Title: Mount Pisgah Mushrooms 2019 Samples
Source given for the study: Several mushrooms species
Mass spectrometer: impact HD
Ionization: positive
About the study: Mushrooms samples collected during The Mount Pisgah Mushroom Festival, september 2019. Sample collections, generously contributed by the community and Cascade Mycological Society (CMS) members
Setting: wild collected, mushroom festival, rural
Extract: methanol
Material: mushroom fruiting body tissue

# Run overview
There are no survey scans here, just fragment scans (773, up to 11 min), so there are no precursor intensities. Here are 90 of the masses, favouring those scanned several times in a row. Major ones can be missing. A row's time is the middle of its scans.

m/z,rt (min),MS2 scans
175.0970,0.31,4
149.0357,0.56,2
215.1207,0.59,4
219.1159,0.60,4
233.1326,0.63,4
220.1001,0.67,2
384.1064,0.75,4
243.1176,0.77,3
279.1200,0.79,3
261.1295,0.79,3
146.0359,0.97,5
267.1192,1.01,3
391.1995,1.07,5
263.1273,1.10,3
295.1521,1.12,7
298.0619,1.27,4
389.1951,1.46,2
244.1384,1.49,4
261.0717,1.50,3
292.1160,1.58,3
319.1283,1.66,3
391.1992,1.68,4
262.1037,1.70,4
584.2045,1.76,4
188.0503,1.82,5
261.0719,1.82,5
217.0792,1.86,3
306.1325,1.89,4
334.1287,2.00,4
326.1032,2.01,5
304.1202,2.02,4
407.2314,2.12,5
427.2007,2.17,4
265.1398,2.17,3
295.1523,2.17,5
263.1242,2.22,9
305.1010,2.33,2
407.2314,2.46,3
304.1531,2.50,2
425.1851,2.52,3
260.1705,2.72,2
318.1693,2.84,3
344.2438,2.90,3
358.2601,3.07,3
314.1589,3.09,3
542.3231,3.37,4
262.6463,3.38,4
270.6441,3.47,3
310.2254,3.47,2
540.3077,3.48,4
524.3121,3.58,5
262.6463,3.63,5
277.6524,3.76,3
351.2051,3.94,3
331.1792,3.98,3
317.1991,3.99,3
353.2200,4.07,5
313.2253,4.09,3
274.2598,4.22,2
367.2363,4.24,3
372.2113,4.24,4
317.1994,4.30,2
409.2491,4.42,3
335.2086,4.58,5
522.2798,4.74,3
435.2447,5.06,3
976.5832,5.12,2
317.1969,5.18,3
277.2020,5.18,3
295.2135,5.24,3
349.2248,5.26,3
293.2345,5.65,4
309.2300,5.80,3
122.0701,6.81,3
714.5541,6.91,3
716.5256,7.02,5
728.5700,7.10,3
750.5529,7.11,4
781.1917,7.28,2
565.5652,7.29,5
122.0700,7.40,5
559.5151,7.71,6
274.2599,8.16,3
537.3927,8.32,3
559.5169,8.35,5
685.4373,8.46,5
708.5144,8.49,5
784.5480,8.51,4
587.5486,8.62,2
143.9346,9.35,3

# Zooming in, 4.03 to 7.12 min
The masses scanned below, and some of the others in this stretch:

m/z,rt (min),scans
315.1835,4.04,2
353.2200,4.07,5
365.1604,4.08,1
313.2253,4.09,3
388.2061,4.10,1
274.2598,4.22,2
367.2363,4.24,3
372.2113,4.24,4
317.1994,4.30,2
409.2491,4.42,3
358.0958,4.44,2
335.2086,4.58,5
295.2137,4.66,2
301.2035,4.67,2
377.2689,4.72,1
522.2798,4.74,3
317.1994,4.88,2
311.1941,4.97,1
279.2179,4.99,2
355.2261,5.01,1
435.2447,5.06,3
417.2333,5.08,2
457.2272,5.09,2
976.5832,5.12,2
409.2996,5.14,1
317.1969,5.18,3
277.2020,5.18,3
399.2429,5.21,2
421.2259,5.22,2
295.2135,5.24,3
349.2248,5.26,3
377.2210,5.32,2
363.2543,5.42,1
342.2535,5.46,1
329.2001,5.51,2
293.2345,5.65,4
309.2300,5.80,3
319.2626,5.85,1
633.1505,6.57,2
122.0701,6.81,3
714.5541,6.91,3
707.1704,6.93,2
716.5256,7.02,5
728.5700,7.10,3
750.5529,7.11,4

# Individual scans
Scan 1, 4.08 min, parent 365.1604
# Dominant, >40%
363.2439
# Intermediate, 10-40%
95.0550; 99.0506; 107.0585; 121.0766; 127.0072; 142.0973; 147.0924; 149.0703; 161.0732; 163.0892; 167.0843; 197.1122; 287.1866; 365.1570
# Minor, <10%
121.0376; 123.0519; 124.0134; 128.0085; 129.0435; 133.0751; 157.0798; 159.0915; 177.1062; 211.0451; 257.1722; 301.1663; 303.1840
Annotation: Low-mass fragments fit 159.0915 C10H11N2+, 142.0973 C6H12N3O+. No confident formula. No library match.

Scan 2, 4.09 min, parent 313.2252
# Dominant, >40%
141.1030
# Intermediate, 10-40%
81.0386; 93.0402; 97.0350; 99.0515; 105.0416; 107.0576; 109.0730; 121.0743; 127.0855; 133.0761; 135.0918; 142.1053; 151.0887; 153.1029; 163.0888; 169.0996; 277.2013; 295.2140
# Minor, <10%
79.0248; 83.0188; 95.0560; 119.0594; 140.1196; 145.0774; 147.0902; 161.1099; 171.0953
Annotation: Precursor loses H2O to 295.2140. Low-mass fragments fit 153.1029 C8H13N2O+, 141.1030 C7H13N2O+, 135.0918 C8H11N2+, 133.0761 C8H9N2+. No confident formula. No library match.

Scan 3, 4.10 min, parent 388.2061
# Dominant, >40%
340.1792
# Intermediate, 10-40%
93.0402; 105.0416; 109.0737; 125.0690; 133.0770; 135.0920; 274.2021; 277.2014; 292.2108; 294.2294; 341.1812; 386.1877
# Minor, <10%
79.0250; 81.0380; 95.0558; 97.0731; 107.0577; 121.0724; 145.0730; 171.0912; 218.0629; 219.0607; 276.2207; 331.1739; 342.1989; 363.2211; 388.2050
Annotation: Low-mass fragments fit 171.0912 C11H11N2+, 135.0920 C8H11N2+. No confident formula. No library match.

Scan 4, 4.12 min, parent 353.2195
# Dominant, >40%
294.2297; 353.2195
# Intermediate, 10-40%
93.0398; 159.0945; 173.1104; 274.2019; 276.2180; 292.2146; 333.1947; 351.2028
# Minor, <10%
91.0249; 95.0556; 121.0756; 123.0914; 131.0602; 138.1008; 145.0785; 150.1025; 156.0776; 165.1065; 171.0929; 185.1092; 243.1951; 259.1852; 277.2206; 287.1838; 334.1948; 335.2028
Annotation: Tentative composition C20H30N2NaO2+. This scan alone may not settle the call.

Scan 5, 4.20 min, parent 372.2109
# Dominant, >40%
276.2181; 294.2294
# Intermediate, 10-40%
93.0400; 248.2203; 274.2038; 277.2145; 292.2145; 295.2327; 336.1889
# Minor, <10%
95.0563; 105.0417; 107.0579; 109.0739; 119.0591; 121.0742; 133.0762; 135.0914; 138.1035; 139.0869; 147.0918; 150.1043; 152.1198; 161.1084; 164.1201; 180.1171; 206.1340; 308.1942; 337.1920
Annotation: Precursor loses 2 H2O to 336.1889. Low-mass fragments fit 147.0918 C9H11N2+, 139.0869 C7H11N2O+, 135.0914 C8H11N2+. No confident formula. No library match.

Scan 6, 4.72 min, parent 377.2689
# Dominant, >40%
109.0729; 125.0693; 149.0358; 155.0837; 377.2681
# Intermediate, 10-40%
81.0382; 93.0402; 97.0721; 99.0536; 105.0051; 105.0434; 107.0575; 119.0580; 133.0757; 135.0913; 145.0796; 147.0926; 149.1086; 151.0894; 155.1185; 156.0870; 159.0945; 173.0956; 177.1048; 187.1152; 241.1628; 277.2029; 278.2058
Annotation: Low-mass fragments fit 155.1185 C8H15N2O+, 135.0913 C8H11N2+, 133.0757 C8H9N2+. No confident formula. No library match.

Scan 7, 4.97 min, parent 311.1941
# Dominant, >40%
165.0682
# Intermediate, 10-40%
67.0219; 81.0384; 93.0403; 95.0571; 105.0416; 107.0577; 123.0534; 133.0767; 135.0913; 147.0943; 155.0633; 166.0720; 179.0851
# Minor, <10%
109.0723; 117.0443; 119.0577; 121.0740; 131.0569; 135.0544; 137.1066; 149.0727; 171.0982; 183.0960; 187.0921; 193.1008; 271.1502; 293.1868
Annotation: Low-mass fragments fit 137.1066 C8H13N2+. No confident formula. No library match.

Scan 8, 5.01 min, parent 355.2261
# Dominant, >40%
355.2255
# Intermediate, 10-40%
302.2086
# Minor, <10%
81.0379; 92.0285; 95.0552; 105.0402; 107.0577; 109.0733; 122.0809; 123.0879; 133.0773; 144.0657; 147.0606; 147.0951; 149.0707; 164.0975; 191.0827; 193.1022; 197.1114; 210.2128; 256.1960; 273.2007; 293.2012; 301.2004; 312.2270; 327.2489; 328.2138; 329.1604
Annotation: Precursor loses HCN to 328.2138. Low-mass fragments fit 144.0657 C6H10NO3+, 122.0809 C4H12NO3+. No confident formula. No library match.

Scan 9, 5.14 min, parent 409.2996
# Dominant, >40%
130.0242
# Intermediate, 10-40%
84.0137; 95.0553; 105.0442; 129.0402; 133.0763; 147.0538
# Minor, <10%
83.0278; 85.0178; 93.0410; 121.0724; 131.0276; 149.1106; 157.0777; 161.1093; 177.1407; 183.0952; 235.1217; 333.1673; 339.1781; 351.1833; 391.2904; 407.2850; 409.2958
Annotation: Low-mass fragments fit 133.0763 C8H9N2+, 105.0442 C6H5N2+. No confident formula. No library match.

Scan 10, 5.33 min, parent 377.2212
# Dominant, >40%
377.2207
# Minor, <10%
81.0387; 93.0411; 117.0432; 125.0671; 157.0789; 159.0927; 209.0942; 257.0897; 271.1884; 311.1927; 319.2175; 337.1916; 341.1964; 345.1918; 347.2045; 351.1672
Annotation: Tentative composition C22H30N2NaO2+. Another ion of the same compound would help confirm this.

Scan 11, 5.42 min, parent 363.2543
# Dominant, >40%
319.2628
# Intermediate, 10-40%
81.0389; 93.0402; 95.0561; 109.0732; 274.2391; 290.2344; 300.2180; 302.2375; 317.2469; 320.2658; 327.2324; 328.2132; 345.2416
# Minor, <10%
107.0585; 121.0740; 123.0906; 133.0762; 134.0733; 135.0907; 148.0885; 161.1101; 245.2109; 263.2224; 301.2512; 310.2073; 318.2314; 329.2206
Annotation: Tentative composition C22H35O4+.

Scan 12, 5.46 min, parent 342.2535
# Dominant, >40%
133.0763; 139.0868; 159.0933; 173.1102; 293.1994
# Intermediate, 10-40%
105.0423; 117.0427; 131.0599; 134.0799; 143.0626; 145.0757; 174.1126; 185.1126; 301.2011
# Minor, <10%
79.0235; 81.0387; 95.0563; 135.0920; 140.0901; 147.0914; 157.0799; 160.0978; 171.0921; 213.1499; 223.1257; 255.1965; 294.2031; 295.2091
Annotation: Low-mass fragments fit 147.0914 C9H11N2+, 145.0757 C9H9N2+, 139.0868 C7H11N2O+, 135.0920 C8H11N2+, 133.0763 C8H9N2+, 131.0599 C8H7N2+. No confident formula. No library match.

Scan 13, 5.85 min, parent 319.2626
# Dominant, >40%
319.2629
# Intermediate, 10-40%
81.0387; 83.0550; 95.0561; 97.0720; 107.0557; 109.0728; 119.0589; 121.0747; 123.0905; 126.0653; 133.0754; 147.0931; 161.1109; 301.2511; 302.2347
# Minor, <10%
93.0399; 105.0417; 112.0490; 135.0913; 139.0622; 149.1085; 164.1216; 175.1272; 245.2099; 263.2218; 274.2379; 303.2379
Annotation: Precursor loses NH3 to 302.2347, H2O to 301.2511. No confident formula. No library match.

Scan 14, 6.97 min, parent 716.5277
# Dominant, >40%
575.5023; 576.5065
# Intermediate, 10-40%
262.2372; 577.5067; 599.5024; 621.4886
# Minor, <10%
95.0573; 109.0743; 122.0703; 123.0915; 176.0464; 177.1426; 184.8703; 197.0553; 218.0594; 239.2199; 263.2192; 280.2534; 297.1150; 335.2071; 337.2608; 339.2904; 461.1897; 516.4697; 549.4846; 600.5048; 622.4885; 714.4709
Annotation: phosphatidylethanolamine; PE 34:2; C39H74NO8P; [M+H]+. Only the total of carbons and double bonds is known.
Fragment ions: 176.0464 C6H11NO3P+; 218.0594 C15H8NO+; 262.2372 C14H32NO3+; 339.2904 C21H39O3+; 575.5023 C37H67O4+

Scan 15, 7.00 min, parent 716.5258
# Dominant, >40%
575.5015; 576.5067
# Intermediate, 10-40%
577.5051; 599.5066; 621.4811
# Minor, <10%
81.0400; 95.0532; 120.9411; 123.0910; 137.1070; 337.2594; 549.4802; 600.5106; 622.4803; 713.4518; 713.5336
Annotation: Lipid: PE 34:2 (C39H74NO8P, [M+H]+). Sum composition; the individual chains are not resolved.
Fragment ions: 575.5015 C37H67O4+; 600.5106 C35H71NO4P+; 622.4803 C33H69NO7P+

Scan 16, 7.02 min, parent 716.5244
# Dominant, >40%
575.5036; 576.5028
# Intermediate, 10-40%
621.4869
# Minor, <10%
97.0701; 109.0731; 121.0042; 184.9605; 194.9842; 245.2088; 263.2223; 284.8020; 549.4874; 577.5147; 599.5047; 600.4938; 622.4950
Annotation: PE 34:2, C39H74NO8P, [M+H]+; phosphatidylethanolamine by its class-specific fragments. Only the total of carbons and double bonds is known.
Fragment ions: 121.0042 C3H6O3P+; 263.2223 C14H31O4+; 549.4874 C35H65O4+; 575.5036 C37H67O4+; 621.4869 C34H70O7P+; 622.4950 C37H69NO4P+

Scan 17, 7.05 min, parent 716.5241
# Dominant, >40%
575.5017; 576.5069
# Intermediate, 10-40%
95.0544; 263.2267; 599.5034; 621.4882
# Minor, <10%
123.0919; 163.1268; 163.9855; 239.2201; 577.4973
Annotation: Lipid: PE 34:2 (C39H74NO8P, [M+H]+).
Fragment ions: 575.5017 C37H67O4+; 577.4973 C33H70O5P+

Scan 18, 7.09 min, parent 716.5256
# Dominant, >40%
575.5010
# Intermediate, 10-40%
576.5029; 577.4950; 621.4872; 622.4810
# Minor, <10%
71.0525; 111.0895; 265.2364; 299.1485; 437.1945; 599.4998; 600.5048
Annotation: PE 34:2, C39H74NO8P, [M+H]+; phosphatidylethanolamine by its class-specific fragments. Sum composition; the individual chains are not resolved.
Fragment ions: 575.5010 C37H67O4+; 577.4950 C33H70O5P+; 621.4872 C34H70O7P+; 622.4810 C33H69NO7P+

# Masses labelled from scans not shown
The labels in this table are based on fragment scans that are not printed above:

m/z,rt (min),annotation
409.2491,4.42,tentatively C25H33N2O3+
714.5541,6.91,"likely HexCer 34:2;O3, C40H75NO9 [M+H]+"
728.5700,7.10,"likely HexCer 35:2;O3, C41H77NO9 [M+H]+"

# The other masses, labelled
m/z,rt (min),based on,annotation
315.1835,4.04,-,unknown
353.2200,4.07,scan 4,tentatively C20H30N2NaO2+
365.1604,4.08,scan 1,unknown
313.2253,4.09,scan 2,unknown
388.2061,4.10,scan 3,unknown
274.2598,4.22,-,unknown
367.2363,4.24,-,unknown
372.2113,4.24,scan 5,unknown
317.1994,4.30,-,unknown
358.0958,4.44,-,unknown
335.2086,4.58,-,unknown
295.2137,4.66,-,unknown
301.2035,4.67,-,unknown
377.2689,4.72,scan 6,unknown
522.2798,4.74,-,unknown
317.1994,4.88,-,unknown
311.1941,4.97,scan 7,unknown
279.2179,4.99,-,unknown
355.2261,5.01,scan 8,unknown
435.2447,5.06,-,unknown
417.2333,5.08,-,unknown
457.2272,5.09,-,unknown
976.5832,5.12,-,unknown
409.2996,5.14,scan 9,unknown
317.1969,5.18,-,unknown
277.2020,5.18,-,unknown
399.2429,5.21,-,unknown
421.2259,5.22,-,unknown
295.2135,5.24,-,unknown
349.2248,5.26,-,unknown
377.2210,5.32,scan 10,tentatively C22H30N2NaO2+
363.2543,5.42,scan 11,tentatively C22H35O4+
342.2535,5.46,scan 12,unknown
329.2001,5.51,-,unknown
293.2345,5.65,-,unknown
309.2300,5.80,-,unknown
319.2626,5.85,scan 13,unknown
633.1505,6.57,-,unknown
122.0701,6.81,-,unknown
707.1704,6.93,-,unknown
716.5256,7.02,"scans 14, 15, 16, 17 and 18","PE 34:2, C39H74NO8P [M+H]+"
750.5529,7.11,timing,probably [M+Na]+ of the molecule that gives 728.5700 (likely HexCer 35:2;O3)

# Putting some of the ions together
- At 7.10 min, 2 masses probably come from one molecule, likely HexCer 35:2;O3 (C41H77NO9): 728.5700 [M+H]+ and 750.5529 [M+Na]+.